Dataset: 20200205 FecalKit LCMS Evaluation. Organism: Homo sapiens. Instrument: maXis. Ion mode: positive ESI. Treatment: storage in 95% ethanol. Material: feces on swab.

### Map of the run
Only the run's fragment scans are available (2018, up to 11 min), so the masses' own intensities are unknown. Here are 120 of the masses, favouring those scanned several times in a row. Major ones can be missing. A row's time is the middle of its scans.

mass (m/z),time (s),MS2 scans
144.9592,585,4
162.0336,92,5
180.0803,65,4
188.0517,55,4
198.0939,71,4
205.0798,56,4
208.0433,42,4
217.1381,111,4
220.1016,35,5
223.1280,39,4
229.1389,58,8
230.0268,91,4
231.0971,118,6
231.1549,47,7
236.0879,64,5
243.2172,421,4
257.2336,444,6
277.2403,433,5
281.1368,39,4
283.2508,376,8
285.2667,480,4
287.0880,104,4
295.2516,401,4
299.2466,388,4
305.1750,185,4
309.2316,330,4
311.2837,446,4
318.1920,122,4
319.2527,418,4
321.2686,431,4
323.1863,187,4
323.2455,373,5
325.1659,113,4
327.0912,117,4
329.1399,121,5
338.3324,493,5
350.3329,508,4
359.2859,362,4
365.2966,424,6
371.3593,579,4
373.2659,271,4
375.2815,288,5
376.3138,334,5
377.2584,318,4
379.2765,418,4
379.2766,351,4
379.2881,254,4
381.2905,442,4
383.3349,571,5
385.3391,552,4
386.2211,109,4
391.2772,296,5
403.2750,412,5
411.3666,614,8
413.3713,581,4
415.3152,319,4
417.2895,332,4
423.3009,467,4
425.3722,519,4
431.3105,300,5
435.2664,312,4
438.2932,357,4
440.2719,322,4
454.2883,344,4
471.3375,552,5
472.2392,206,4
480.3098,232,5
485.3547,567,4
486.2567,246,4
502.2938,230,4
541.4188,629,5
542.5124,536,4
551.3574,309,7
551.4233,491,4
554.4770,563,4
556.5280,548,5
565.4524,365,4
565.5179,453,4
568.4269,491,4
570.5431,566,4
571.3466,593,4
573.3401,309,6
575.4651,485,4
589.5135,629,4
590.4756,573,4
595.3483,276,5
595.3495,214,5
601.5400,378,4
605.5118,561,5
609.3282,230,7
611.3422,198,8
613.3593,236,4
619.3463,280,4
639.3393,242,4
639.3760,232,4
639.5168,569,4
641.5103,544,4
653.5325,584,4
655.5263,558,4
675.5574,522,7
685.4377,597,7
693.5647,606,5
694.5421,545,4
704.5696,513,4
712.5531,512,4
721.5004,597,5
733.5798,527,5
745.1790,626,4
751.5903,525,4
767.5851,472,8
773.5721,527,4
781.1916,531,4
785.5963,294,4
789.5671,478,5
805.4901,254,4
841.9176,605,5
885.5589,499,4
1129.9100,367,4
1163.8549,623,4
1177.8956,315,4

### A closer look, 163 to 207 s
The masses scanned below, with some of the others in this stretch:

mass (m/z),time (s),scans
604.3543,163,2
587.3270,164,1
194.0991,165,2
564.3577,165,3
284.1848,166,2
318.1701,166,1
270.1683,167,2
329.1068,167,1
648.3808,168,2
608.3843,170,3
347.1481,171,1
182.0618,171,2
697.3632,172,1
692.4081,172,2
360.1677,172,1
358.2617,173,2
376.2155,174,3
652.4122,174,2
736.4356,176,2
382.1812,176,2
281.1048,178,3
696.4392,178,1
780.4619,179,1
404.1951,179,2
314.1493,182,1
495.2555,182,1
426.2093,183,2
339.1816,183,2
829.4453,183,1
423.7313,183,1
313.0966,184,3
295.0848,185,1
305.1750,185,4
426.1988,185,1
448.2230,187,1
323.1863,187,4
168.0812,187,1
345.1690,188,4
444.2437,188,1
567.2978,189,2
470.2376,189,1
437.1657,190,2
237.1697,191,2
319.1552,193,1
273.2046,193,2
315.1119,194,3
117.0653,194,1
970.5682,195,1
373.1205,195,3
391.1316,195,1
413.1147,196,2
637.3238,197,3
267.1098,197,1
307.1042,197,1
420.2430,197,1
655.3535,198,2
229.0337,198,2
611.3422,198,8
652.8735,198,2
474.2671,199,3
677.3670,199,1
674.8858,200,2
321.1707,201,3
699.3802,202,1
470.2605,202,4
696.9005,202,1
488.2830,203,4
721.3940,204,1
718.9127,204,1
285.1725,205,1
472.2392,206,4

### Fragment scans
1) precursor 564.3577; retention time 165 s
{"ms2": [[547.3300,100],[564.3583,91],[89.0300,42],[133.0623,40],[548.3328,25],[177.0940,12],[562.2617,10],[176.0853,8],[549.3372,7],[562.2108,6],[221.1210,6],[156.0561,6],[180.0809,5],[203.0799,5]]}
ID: Ion C27H51N5NaO4S+; neutral C27H51N5O4S, RDBE 5; structure open.
Annotated peaks: 133.0623 = C7H10NaO+; 176.0853 = C6H14N3OS+; 177.0940 = C8H17O2S+; 203.0799 = C9H12N2NaO2+; 221.1210 = C10H21O3S+; 547.3300 = C27H48N4NaO4S+ (loss of NH3); 564.3583 = C27H51N5NaO4S+ precursor

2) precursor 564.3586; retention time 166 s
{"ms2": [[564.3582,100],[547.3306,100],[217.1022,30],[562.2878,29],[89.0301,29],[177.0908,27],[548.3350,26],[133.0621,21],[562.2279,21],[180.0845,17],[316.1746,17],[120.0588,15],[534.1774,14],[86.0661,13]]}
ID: Mass differences fit NH3 to 547.3306. Tentative formulas, best first: C28H54NO8S+ 0.43. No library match.

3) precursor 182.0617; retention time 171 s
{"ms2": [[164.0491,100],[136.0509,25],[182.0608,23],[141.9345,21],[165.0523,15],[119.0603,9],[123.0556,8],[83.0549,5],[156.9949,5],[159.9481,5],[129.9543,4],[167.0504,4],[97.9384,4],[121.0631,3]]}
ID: Mass differences fit H2O to 164.0491. Tentative formulas, best first: C12H8NO+ 0.63. If right, neutral C12H7NO, [M+H]+. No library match.

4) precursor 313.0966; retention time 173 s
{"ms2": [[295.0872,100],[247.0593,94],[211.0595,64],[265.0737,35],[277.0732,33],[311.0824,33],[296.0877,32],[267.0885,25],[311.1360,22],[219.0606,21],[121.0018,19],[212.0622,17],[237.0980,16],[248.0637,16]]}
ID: Mass differences fit 2 H2O to 277.0732, CH2O2 to 267.0885. Formula: undetermined. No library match.

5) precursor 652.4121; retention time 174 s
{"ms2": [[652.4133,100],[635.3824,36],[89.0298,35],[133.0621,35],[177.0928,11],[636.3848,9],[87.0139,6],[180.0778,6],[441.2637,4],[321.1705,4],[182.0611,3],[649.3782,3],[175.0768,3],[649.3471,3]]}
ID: Mass differences fit NH3 to 635.3824. Tentative formulas, best first: C36H59N3NaO4S+ 0.49. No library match.

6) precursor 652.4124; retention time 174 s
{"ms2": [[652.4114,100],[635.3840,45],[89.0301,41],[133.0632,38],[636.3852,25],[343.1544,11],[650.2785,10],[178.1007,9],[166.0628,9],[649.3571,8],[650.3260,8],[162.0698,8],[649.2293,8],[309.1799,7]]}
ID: Level 4: C31H59N5O6S | [M+Na]+.
Annotated peaks: 162.0698 = C5H12N3OS+; 178.1007 = C6H16N3OS+; 635.3840 = C31H56N4NaO6S+ (loss of NH3); 652.4114 = C31H59N5NaO6S+ precursor

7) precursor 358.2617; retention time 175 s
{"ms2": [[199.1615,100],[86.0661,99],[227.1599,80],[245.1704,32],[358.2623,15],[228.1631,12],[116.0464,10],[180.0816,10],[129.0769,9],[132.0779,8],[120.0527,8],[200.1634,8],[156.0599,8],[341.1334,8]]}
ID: Formula: undetermined. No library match.

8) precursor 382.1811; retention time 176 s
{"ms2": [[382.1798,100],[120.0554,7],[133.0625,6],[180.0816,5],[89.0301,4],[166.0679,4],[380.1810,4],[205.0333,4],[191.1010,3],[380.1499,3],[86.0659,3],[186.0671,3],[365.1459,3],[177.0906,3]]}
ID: By mass alone: 120.0554 C6H6N3+. Formula: undetermined. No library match.

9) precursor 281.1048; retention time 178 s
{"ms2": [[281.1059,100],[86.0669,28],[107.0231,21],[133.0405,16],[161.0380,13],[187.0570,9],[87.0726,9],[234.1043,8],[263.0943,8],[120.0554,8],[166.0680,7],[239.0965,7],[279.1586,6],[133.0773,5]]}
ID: By mass alone: 120.0554 C6H6N3+. Formula: undetermined. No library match.

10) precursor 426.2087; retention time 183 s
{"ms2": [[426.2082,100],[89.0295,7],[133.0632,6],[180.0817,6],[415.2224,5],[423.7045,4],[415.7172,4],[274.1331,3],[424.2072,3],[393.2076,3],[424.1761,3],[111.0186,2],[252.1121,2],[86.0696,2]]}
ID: By mass alone: 111.0186 C4H3N2O2+. Formula: undetermined. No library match.

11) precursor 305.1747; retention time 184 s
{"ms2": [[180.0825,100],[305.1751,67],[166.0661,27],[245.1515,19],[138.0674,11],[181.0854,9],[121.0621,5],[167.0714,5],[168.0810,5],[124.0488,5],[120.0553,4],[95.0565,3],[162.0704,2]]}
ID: Tentative composition C18H25O4+. This spectrum alone may not be enough to confirm it. Much of the strong signal is not assigned to this ion.

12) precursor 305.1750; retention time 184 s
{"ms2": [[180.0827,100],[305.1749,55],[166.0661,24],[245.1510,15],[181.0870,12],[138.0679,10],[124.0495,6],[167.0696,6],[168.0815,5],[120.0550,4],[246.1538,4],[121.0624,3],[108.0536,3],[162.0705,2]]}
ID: Tentative composition C18H25O4+. This spectrum alone may not be enough to confirm it. Much of the strong signal is not assigned to this ion.

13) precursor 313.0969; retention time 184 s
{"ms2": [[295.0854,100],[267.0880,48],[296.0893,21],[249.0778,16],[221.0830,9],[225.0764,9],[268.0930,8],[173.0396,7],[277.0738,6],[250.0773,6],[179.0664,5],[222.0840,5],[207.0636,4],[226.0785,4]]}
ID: Mass differences fit H2O to 295.0854. Formula: undetermined. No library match.

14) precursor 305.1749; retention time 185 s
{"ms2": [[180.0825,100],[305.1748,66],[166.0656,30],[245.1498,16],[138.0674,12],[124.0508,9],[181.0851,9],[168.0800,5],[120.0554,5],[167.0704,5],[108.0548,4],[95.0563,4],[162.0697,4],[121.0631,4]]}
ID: Tentative composition C18H25O4+. This spectrum alone may not be enough to confirm it. Much of the strong signal is not assigned to this ion.

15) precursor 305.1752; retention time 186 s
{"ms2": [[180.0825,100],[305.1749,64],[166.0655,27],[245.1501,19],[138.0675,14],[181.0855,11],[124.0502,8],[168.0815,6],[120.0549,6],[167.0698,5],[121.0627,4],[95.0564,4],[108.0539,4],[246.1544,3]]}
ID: Tentative composition C18H25O4+. This spectrum alone may not be enough to confirm it. Much of the strong signal is not assigned to this ion.

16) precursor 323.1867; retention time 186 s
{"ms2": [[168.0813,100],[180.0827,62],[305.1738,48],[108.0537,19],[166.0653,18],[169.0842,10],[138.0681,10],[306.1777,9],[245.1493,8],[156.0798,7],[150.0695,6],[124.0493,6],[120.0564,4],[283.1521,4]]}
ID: Tentative composition C18H27O5+. Another ion of the same compound would help confirm this. Much of the strong signal is not assigned to this ion.

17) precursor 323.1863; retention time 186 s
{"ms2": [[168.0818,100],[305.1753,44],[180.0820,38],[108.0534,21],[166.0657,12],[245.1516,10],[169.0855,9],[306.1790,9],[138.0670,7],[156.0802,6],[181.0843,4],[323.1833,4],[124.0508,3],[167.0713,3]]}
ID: Tentative composition C18H27O5+. Another ion of the same compound would help confirm this. Much of the strong signal is not assigned to this ion.

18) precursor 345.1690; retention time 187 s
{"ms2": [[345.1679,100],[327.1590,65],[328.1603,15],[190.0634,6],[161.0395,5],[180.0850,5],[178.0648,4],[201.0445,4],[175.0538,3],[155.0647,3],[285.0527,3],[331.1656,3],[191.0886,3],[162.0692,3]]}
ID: Tentative composition C18H26NaO5+. A better scan would help confirm this.

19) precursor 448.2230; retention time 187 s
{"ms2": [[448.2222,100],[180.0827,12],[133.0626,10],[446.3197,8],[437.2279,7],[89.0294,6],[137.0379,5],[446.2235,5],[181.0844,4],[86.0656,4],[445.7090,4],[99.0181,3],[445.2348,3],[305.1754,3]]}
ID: By mass alone: 99.0181 C3H3N2O2+. Formula: undetermined. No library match.

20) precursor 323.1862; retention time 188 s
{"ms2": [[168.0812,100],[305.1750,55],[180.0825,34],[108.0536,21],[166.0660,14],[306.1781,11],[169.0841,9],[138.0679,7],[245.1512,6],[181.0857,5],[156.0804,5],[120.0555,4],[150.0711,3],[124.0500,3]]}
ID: Tentative composition C18H27O5+. Another ion of the same compound would help confirm this. Much of the strong signal is not assigned to this ion.

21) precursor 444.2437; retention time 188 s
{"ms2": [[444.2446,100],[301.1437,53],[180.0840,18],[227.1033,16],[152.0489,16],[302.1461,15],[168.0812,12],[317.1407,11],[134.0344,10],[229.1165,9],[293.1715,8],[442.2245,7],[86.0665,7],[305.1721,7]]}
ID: Formula: undetermined. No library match.

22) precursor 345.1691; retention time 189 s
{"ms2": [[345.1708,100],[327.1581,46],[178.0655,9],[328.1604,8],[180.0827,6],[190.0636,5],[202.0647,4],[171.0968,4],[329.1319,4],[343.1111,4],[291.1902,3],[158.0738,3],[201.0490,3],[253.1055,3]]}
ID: Mass differences fit H2O to 327.1581. Formula: undetermined. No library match.

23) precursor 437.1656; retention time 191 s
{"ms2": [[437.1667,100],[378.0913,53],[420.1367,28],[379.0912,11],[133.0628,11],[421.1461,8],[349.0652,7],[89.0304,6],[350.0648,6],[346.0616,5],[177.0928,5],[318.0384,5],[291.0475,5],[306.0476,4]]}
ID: Mass differences fit NH3 to 420.1367, C3H9N to 378.0913. Formula: undetermined. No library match.

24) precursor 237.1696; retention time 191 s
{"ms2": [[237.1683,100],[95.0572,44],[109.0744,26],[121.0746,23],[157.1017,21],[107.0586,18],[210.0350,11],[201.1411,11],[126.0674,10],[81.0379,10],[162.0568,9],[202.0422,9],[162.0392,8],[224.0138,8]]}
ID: Formula: undetermined. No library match.

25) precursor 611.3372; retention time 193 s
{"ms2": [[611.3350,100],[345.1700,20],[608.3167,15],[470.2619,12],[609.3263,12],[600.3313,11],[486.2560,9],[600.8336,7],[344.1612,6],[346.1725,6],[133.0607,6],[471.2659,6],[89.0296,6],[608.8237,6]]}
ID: Formula: undetermined. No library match.

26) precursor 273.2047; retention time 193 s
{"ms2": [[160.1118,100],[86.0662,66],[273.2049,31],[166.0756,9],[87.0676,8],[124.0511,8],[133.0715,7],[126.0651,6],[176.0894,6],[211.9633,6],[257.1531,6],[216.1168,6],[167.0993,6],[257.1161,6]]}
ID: Formula: undetermined. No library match.

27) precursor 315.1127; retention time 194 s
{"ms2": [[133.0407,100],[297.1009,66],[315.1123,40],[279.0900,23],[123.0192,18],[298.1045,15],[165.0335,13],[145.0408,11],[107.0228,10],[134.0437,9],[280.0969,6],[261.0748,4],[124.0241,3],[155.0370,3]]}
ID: Mass differences fit H2O to 297.1009, 2 H2O to 279.0900. Formula: undetermined. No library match.

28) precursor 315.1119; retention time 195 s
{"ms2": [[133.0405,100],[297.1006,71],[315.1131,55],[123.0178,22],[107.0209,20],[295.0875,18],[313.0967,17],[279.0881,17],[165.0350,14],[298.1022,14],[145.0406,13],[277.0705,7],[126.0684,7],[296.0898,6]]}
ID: Mass differences fit H2O to 297.1006, 2 H2O to 279.0881. Formula: undetermined. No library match.

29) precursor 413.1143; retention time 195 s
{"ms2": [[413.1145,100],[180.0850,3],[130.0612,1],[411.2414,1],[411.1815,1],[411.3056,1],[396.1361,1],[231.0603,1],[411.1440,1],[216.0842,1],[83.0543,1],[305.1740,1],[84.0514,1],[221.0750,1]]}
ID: Formula: undetermined. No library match.

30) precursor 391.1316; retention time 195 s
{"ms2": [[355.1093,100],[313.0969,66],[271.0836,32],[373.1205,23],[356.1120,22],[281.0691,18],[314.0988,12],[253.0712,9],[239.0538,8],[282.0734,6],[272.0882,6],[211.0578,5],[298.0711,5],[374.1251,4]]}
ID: Mass differences fit H2O to 373.1205, 2 H2O to 355.1093. Tentative formulas, best first: C17H24N2NaO5S+ 0.09. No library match.

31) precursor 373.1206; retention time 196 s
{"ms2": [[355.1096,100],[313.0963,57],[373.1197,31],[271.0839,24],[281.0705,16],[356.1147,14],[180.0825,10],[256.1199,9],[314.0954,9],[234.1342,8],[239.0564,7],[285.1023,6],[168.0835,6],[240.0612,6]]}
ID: Tentative composition C22H17N2O4+.
Annotated peaks: 271.0839 = C15H13NO4+•; 285.1023 = C19H13N2O+ (loss of C3H4O3); 313.0963 = C20H13N2O2+ (loss of C2H4O2); 355.1096 = C22H15N2O3+ (loss of H2O); 373.1197 = C22H17N2O4+ precursor

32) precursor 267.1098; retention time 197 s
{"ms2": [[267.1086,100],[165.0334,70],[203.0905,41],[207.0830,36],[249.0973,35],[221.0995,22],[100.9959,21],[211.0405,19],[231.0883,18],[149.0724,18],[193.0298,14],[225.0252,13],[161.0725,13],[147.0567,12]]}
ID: Mass differences fit H2O to 249.0973, 2 H2O to 231.0883. Formula: undetermined. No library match.

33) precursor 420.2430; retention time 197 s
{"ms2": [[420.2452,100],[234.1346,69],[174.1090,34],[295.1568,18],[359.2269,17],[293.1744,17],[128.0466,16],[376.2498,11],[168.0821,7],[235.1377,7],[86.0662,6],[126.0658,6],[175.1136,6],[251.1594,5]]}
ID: Mass differences fit CO2 to 376.2498. By mass alone: 126.0658 C5H8N3O+. Formula: undetermined. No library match.

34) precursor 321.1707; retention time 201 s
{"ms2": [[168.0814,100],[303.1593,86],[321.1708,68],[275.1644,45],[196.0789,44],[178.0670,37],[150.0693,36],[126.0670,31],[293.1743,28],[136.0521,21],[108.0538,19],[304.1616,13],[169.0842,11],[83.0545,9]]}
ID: Tentative composition C18H25O5+. This spectrum alone may not be enough to confirm it.

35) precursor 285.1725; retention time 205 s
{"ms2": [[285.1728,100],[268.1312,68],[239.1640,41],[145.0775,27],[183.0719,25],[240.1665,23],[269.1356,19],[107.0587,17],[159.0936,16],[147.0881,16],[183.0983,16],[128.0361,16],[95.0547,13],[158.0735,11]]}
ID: Formula: undetermined. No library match.

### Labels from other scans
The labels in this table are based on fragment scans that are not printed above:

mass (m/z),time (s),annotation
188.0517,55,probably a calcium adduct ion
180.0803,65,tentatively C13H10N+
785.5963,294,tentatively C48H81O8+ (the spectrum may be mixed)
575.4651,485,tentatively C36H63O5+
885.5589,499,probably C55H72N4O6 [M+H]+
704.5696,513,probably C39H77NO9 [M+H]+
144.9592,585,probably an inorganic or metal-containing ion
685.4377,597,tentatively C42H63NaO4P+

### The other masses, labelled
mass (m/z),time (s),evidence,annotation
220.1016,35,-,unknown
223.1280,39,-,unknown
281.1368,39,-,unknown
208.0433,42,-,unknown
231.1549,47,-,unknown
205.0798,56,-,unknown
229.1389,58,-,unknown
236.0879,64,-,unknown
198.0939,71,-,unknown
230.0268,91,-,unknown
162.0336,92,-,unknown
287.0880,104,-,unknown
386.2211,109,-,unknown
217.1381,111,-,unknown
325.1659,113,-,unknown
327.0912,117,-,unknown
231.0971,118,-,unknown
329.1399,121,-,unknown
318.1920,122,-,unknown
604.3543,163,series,"likely a PEG-type polymer or detergent, in a series with steps of C2H4O"
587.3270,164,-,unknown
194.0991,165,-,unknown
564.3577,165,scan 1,C27H51N5NaO4S+
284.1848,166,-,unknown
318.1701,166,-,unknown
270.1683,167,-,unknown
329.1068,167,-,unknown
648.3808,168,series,"likely a PEG-type polymer or detergent, in a series with steps of C2H4O"
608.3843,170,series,"likely a PEG-type polymer or detergent, in a series with steps of C2H4O"
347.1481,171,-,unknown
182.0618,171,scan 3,unknown
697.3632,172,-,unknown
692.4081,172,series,"likely a PEG-type polymer or detergent, in a series with steps of C2H4O"
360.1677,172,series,"likely a PEG-type polymer or detergent, in a series with steps of C2H4O"
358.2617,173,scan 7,unknown
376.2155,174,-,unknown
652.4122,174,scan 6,probably C31H59N5O6S [M+Na]+
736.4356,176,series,"likely a PEG-type polymer or detergent, in a series with steps of C2H4O"
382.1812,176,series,"likely a PEG-type polymer or detergent, in a series with steps of C2H4O"
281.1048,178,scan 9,unknown
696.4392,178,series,"likely a PEG-type polymer or detergent, in a series with steps of C2H4O"
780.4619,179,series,"likely a PEG-type polymer or detergent, in a series with steps of C2H4O"
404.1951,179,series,"likely a PEG-type polymer or detergent, in a series with steps of C2H4O"
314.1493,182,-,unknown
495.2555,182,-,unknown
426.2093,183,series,"likely a PEG-type polymer or detergent, in a series with steps of C2H4O"
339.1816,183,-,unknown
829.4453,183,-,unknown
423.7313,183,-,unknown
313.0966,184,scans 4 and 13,unknown
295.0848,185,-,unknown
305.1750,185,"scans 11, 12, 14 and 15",tentatively C18H25O4+ (the spectrum may be mixed)
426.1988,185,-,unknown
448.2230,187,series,"likely a PEG-type polymer or detergent, in a series with steps of C2H4O"
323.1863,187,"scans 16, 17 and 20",tentatively C18H27O5+ (the spectrum may be mixed)
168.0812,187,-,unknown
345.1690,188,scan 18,tentatively C18H26NaO5+
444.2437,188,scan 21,unknown
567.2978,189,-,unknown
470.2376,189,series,"likely a PEG-type polymer or detergent, in a series with steps of C2H4O"
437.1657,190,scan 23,unknown
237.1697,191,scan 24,unknown
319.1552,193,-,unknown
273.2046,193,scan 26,unknown
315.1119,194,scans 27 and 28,unknown
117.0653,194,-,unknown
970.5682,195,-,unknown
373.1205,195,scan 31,tentatively C22H17N2O4+
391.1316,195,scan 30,unknown
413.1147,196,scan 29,unknown
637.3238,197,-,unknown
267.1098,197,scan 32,unknown
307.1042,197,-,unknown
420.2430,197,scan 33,unknown
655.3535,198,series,"likely a PEG-type polymer or detergent, in a series with steps of C2H4O"
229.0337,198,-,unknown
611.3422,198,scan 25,unknown
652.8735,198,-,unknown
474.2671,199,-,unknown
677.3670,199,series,"likely a PEG-type polymer or detergent, in a series with steps of C2H4O"
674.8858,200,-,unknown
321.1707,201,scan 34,tentatively C18H25O5+
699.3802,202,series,"likely a PEG-type polymer or detergent, in a series with steps of C2H4O"
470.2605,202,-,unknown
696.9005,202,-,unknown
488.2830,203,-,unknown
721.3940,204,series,"likely a PEG-type polymer or detergent, in a series with steps of C2H4O"
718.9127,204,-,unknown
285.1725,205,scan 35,unknown
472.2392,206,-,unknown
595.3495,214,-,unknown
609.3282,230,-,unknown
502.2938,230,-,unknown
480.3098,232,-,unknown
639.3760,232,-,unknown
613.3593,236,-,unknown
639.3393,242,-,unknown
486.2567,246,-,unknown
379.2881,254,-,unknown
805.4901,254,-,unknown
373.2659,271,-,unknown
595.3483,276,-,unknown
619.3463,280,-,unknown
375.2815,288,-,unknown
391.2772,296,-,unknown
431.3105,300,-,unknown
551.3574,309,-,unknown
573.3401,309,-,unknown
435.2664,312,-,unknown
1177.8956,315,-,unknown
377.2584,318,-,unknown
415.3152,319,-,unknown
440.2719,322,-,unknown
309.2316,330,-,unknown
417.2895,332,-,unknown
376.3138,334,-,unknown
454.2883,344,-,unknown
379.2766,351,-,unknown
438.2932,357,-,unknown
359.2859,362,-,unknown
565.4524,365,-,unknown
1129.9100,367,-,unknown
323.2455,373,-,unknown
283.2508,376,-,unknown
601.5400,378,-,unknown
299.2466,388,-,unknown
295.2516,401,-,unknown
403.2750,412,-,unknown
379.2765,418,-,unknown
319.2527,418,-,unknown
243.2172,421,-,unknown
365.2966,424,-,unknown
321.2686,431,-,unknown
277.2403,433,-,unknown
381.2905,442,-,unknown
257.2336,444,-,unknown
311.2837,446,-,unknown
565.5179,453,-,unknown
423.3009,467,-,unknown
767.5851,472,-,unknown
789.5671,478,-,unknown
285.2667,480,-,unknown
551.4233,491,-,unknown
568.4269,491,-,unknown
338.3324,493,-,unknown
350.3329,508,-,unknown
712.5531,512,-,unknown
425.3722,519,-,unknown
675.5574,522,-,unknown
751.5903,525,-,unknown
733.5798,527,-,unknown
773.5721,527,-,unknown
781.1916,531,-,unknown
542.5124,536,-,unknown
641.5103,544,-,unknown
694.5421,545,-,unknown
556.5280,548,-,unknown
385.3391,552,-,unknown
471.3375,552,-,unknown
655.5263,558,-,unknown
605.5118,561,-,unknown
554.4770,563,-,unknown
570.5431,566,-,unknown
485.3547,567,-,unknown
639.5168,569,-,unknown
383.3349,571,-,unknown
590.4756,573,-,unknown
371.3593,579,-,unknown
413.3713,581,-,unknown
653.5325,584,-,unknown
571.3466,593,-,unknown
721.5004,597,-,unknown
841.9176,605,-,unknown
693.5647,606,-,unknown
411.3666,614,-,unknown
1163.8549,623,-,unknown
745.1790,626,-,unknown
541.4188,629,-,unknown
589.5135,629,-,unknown